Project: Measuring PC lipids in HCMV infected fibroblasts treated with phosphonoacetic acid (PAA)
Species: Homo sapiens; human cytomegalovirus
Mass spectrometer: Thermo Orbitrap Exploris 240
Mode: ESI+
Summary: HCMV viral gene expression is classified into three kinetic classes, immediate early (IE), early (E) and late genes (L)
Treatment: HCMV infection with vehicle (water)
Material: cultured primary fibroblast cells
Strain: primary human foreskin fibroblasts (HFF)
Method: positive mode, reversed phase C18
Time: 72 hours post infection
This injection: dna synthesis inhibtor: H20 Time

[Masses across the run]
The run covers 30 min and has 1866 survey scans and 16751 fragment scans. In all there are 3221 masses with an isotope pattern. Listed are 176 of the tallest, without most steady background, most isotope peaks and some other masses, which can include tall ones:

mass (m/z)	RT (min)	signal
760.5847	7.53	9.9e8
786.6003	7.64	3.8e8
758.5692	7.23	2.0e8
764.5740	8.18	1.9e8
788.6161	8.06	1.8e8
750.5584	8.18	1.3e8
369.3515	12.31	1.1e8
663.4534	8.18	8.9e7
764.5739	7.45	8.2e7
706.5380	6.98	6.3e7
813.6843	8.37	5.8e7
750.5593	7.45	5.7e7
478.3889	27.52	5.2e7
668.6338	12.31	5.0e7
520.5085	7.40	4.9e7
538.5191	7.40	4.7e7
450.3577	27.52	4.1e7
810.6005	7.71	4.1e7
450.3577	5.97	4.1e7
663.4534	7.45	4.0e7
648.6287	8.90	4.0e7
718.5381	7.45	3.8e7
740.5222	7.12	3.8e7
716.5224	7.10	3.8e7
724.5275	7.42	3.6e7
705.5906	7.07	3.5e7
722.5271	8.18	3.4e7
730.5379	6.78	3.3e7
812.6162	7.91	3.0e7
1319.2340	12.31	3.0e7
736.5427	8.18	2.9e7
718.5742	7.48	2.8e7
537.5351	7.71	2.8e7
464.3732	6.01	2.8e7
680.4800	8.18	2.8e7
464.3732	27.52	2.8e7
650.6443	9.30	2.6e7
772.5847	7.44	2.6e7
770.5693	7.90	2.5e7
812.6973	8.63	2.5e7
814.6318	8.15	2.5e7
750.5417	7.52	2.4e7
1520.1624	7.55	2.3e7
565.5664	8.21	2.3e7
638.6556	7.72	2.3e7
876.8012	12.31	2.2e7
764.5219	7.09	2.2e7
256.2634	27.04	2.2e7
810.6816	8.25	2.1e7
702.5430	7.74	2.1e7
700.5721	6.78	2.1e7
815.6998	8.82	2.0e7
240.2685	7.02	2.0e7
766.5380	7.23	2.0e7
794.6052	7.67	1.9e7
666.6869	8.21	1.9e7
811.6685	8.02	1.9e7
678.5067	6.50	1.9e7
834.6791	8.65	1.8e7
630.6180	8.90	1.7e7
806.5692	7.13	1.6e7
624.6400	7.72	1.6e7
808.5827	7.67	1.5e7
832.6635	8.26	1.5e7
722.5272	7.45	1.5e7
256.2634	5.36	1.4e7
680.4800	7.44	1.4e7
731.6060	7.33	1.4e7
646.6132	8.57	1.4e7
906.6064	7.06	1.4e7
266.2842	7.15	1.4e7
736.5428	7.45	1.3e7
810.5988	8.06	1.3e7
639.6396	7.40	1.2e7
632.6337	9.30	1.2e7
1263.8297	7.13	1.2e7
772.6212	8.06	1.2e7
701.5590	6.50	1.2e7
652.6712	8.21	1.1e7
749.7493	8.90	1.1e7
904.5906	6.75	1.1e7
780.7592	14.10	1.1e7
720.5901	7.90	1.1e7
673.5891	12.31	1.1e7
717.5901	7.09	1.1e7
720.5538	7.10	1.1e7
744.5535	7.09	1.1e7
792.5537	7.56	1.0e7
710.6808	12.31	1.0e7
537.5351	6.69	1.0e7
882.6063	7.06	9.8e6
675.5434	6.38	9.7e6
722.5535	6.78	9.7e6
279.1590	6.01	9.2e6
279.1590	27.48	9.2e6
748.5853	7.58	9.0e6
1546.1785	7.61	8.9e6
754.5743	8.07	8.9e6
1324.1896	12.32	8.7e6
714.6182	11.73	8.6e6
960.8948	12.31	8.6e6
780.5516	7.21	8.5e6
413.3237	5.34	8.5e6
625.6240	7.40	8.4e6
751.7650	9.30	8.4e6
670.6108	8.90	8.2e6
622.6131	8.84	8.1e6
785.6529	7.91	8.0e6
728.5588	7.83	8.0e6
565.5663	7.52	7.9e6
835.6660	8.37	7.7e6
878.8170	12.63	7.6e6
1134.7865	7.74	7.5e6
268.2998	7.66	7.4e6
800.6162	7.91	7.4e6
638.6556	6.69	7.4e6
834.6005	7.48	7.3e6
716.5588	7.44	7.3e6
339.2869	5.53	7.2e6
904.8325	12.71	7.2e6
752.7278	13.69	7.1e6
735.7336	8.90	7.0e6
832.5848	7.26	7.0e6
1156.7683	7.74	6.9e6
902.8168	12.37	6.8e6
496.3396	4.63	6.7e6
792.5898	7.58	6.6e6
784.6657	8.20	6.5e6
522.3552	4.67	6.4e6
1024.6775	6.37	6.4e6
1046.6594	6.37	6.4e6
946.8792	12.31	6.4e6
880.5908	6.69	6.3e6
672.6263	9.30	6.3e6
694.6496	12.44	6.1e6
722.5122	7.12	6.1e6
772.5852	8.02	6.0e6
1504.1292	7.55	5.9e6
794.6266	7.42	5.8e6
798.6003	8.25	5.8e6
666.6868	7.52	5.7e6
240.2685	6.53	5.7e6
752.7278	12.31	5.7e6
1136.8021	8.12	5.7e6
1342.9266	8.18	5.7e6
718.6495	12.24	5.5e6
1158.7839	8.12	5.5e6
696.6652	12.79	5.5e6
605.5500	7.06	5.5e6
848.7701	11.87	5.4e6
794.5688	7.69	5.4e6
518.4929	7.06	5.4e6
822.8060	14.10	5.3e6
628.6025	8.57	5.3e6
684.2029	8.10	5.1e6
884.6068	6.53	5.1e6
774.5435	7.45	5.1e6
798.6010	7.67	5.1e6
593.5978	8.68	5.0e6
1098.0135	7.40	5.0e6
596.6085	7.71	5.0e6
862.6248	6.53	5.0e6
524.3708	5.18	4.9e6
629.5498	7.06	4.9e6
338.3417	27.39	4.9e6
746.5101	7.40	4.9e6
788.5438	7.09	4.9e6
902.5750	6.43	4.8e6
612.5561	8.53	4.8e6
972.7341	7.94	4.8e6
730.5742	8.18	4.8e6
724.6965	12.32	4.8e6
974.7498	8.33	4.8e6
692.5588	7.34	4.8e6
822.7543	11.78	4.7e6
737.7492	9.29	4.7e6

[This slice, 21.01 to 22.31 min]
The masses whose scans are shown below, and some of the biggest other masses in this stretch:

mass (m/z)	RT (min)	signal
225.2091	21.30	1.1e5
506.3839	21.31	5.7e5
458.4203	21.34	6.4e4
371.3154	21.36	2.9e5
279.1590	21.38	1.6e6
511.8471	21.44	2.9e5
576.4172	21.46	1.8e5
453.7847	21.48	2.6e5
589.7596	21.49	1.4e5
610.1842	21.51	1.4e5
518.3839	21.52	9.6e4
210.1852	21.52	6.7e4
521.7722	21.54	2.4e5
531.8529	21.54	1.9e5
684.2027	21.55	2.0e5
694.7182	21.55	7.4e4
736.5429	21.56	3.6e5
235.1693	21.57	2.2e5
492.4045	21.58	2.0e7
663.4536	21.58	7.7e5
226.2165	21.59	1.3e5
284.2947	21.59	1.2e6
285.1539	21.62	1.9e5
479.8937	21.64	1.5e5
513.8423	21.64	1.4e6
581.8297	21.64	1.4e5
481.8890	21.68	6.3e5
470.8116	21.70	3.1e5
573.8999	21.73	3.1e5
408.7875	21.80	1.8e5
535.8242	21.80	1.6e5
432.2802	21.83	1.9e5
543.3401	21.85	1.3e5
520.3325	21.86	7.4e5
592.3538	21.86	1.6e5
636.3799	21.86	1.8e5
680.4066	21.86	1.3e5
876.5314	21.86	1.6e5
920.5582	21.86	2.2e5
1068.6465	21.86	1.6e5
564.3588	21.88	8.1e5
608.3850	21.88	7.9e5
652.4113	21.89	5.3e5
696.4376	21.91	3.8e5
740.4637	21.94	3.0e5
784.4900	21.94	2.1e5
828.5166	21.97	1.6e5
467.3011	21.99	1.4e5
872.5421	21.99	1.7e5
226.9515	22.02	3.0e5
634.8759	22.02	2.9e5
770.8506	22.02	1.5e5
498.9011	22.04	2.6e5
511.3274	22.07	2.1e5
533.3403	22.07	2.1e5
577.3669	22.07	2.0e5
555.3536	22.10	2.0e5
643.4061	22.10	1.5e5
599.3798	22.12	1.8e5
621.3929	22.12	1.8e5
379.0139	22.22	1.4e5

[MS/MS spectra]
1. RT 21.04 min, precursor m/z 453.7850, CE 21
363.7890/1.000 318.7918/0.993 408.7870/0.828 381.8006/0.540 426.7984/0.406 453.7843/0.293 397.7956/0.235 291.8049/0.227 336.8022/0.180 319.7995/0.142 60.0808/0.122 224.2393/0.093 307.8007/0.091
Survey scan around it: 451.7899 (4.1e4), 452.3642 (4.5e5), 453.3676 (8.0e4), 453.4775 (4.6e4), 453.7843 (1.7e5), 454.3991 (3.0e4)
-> Reads as inorganic or metal-containing ion. Estimated probability 0.80.

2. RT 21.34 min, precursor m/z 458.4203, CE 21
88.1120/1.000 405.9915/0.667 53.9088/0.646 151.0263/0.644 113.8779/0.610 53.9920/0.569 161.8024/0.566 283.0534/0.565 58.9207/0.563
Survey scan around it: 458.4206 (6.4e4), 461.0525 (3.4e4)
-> Best ion formula, uncertain: C27H56NO4+. A better scan would help confirm this. Some main peaks are unassigned, so the spectrum may be mixed.

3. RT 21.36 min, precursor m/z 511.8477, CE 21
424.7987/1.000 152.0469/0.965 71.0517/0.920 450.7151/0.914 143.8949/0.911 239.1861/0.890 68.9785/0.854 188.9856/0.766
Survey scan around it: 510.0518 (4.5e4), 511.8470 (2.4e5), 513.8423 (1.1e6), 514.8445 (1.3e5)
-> Reads as inorganic or metal-containing ion. Estimated probability 0.65.

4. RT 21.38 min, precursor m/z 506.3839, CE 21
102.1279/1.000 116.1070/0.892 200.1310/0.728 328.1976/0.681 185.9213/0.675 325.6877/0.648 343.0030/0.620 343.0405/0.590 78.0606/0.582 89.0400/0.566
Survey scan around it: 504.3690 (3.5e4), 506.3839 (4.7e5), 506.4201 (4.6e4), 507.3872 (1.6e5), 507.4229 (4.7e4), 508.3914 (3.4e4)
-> Ion C30H52NO5+, likely [M+H]+ of C30H51NO5; structure open. Some main peaks are unassigned, so the spectrum may be mixed.

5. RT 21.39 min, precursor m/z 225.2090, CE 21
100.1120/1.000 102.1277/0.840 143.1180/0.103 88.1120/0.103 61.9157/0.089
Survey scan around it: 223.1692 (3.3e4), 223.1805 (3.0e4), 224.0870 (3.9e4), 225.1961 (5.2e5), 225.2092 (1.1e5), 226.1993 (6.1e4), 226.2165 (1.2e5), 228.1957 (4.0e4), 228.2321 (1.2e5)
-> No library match. Formula: undetermined. The spectrum may be mixed.

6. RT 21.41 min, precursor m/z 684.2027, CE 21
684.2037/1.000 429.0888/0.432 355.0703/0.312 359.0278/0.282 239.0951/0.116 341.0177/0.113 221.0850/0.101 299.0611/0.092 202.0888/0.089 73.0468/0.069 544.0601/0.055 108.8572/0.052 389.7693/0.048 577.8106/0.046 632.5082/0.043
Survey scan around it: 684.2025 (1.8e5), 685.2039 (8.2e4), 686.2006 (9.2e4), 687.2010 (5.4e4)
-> Reads as siloxane background ion. Estimated probability 0.95.

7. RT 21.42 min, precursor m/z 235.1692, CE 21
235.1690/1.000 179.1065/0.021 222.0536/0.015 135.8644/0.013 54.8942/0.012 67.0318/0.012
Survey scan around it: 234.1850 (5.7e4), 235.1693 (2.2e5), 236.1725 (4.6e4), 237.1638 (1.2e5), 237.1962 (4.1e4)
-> Best ion formula, uncertain: C15H23O2+.

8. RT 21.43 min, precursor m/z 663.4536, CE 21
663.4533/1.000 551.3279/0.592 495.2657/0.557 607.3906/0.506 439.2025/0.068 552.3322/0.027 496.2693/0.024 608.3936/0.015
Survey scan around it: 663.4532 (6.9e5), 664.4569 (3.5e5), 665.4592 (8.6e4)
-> Likely Tris(2,4-di-tert-butylphenyl)phosphate, CC(C)(C)c1ccc(OP(=O)(Oc2ccc(C(C)(C)C)cc2C(C)(C)C)Oc2ccc(C(C)(C)C)cc2C(C)(C)C)c(C(C)(C)C)c1 (C42H63O4P, [M+H]+). Estimated probability 0.81.
Peaks:
439.2025 C26H32O4P+
495.2657 C30H40O4P+
551.3279 C34H48O4P+
607.3906 C38H56O4P+ (C4H8 lost)
663.4533 C42H64O4P+ (precursor)
Chance of each structure for C42H63O4P [M+H]+:
Tris(2,4-di-tert-butylphenyl)phosphate, CC(C)(C)c1ccc(OP(=O)(Oc2ccc(C(C)(C)C)cc2C(C)(C)C)Oc2ccc(C(C)(C)C)cc2C(C)(C)C)c(C(C)(C)C)c1: 81%
something else: 19%

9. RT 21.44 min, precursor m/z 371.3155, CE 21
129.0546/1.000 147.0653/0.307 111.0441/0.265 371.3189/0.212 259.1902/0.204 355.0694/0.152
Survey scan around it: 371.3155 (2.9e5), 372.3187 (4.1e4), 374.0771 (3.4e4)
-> Likely Di(2-ethylhexyl) adipate, CCCCC(CC)COC(=O)CCCCC(=O)OCC(CC)CCCC (C22H42O4, [M+H]+). Estimated probability 0.90. Likely class: Fatty Acyls.
Peaks:
111.0441 C6H7O2+
129.0546 C6H9O3+
147.0653 C6H11O4+
259.1902 C14H27O4+ (*OC(=O)CCCCC(=O)OCC(CC)CCCC)
371.3189 C22H43O4+ (precursor)
Chance of each structure for C22H42O4 [M+H]+:
Di(2-ethylhexyl) adipate, CCCCC(CC)COC(=O)CCCCC(=O)OCC(CC)CCCC: 90%
Dioctyl adipate, CCCCCCCCOC(=O)CCCCC(=O)OCCCCCCCC: 3%
something else: 7%

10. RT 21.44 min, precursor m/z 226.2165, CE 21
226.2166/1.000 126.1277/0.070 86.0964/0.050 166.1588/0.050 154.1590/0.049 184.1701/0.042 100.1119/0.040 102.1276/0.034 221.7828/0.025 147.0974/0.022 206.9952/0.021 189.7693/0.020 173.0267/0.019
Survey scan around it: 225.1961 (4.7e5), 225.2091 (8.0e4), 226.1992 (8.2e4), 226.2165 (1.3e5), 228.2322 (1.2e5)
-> Best ion formula, uncertain: C14H28NO+. Estimated probability 0.84.
Peaks:
86.0964 C5H12N+
100.1119 C6H14N+
102.1276 C6H16N+
126.1277 C8H16N+
154.1590 C10H20N+ (C4H8O lost)
166.1588 C11H20N+ (C3H8O lost)
184.1701 C11H22NO+ (C3H6 lost)
226.2166 C14H28NO+ (precursor)

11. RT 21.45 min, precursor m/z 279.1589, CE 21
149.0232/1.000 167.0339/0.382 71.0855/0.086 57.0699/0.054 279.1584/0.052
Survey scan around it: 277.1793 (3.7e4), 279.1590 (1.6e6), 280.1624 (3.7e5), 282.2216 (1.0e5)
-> [M+H]+ of C16H22O4; best candidate, uncertain: MEHP, CCCCC(CC)COC(=O)c1ccccc1C(=O)O. Estimated probability 0.67.
Peaks:
57.0699 C4H9+
71.0855 C5H11+
149.0232 C8H5O3+
167.0339 C8H7O4+
279.1584 C16H23O4+ (precursor)
Chance of each structure for C16H22O4 [M+H]+:
MEHP, CCCCC(CC)COC(=O)c1ccccc1C(=O)O: 67%
Octyl hydrogen phthalate, CCCCCCCCOC(=O)c1ccccc1C(=O)O: 4%
something else: 29%

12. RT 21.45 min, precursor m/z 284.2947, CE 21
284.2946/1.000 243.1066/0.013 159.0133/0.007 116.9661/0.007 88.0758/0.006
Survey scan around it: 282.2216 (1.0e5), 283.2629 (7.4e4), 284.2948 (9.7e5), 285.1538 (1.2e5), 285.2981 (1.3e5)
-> Best ion formula, uncertain: C18H38NO+. Possibly formed in the source.

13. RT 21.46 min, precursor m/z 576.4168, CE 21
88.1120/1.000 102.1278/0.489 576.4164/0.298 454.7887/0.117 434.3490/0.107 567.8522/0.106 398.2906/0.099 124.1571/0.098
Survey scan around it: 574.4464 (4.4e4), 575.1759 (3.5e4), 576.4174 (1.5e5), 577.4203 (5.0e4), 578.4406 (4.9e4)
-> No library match. Formula: undetermined.

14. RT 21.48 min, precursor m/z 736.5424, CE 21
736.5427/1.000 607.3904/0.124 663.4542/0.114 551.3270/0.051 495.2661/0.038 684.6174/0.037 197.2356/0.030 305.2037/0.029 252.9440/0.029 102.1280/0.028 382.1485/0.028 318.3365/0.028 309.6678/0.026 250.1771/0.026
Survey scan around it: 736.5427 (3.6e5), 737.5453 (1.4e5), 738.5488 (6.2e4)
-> Best ion formula, uncertain: C51H71NNaO+. A better scan would help confirm this. Estimated probability 0.81.
Peaks:
102.1280 C6H16N+
495.2661 C35H36NaO+
551.3270 C39H44NaO+
607.3904 C43H52NaO+
663.4542 C47H60NaO+ (C4H11N lost)
736.5427 C51H71NNaO+ (precursor)

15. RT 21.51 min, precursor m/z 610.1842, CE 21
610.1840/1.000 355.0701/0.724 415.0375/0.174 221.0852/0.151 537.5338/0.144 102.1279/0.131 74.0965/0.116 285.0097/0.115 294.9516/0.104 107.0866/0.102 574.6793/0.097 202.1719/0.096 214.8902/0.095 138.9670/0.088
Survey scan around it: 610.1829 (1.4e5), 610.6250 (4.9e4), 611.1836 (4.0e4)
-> Reads as siloxane background ion. A better scan would help confirm this. Estimated probability 0.93.

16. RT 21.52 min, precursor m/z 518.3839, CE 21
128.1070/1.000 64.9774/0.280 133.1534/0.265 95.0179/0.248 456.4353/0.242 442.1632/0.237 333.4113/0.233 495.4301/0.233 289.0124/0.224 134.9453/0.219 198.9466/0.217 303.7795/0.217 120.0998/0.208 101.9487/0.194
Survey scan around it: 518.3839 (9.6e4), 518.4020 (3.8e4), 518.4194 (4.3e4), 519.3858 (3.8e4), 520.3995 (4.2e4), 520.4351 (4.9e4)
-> Best ion formula, uncertain: C31H52NO5+. Some main peaks are unassigned, so the spectrum may be mixed.

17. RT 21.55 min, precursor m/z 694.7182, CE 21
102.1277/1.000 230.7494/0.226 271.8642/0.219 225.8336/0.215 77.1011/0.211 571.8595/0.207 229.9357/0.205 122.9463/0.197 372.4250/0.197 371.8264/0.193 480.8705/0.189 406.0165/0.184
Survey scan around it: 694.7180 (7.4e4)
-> Reads as inorganic or metal-containing ion. Estimated probability 0.65.

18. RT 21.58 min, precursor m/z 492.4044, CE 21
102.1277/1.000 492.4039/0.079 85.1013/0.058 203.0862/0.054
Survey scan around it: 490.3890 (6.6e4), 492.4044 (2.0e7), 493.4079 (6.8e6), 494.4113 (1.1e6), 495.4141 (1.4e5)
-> Best ion formula, uncertain: C30H54NO4+. Estimated probability 0.51.
Peaks:
85.1013 C6H13+
102.1277 C6H16N+
492.4039 C30H54NO4+ (precursor)

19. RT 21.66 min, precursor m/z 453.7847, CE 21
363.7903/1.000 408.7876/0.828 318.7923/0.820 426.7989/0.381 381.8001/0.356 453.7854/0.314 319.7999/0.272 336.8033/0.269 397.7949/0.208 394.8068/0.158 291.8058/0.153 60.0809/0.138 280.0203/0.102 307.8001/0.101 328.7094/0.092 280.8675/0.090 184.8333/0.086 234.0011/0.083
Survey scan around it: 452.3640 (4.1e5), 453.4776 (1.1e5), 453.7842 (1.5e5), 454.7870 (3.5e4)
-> Reads as inorganic or metal-containing ion. Estimated probability 0.80.

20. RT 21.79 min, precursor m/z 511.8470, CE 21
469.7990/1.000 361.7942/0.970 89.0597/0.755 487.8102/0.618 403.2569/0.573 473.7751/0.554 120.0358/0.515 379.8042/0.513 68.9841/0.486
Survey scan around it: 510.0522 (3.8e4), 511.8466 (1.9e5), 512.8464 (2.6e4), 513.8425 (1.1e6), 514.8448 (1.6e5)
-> Reads as inorganic or metal-containing ion. Estimated probability 0.65.

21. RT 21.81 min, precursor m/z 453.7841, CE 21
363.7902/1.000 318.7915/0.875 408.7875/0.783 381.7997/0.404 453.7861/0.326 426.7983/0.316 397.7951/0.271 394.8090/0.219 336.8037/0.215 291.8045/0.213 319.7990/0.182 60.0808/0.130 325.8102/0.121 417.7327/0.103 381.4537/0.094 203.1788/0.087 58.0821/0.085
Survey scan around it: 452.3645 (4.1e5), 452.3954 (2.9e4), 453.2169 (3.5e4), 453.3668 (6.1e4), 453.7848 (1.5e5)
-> Reads as inorganic or metal-containing ion. Estimated probability 0.80.

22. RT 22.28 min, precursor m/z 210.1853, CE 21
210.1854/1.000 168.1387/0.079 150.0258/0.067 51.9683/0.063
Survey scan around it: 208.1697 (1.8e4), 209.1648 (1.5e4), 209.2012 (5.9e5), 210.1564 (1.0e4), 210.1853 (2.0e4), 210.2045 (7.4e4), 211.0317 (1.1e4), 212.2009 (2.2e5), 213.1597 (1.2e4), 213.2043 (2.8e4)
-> Best ion formula, uncertain: C13H24NO+. The spectrum may be mixed.

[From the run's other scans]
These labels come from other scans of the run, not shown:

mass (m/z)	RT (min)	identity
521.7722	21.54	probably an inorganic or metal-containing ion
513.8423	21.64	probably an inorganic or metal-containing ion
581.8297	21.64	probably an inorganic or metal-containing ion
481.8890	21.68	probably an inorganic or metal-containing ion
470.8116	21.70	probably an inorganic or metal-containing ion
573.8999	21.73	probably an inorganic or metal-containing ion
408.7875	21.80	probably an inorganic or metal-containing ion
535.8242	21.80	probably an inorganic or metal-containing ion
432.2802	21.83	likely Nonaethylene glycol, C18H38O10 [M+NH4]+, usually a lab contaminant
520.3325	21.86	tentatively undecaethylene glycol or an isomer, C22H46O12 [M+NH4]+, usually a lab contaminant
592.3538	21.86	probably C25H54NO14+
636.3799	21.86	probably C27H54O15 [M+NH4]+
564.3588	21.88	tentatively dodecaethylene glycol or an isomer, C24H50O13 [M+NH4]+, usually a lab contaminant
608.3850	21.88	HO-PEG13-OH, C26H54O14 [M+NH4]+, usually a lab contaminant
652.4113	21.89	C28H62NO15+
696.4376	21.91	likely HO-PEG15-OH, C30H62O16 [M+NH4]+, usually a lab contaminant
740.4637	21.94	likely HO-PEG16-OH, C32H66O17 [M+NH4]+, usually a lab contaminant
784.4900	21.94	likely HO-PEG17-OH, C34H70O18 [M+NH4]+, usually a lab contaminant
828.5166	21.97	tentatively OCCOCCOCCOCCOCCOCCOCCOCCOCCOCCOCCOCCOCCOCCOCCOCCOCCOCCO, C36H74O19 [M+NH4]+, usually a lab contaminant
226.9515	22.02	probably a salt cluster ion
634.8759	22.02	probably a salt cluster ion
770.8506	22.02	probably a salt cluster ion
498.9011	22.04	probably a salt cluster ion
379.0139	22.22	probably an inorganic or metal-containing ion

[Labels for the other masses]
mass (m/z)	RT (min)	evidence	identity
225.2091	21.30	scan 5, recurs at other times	unknown (perhaps background, or a peak's tail)
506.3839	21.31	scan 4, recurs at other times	probably C30H51NO5 [M+H]+ (the spectrum may be mixed) (perhaps background, or a peak's tail)
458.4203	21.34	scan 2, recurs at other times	tentatively C27H56NO4+ (the spectrum may be mixed) (perhaps background, or a peak's tail)
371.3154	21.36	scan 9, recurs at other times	likely Di(2-ethylhexyl) adipate, C22H42O4 [M+H]+, usually a lab contaminant (perhaps background, or a peak's tail)
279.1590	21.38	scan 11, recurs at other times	tentatively MEHP, C16H22O4 [M+H]+, usually a lab contaminant (perhaps background, or a peak's tail)
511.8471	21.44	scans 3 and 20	probably an inorganic or metal-containing ion
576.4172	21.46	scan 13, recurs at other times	unknown (perhaps background, or a peak's tail)
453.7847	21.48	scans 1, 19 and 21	probably an inorganic or metal-containing ion
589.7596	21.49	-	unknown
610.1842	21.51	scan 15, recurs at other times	probably a siloxane background ion (perhaps background, or a peak's tail)
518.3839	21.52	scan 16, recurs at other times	tentatively C31H52NO5+ (the spectrum may be mixed) (perhaps background, or a peak's tail)
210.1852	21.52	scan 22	tentatively C13H24NO+ (the spectrum may be mixed)
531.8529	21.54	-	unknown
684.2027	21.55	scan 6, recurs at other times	probably a siloxane background ion (perhaps background, or a peak's tail)
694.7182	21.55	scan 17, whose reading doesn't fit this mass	unknown
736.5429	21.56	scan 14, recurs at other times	tentatively C51H71NNaO+ (perhaps background, or a peak's tail)
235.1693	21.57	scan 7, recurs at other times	tentatively C15H23O2+ (perhaps background, or a peak's tail)
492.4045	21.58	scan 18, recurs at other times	tentatively C30H54NO4+ (perhaps background, or a peak's tail)
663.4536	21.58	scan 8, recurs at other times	likely Tris(2,4-di-tert-butylphenyl)phosphate, C42H63O4P [M+H]+, usually a lab contaminant (perhaps background, or a peak's tail)
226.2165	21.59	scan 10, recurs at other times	tentatively C14H28NO+ (perhaps background, or a peak's tail)
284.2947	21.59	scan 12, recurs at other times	tentatively C18H38NO+ (perhaps background, or a peak's tail)
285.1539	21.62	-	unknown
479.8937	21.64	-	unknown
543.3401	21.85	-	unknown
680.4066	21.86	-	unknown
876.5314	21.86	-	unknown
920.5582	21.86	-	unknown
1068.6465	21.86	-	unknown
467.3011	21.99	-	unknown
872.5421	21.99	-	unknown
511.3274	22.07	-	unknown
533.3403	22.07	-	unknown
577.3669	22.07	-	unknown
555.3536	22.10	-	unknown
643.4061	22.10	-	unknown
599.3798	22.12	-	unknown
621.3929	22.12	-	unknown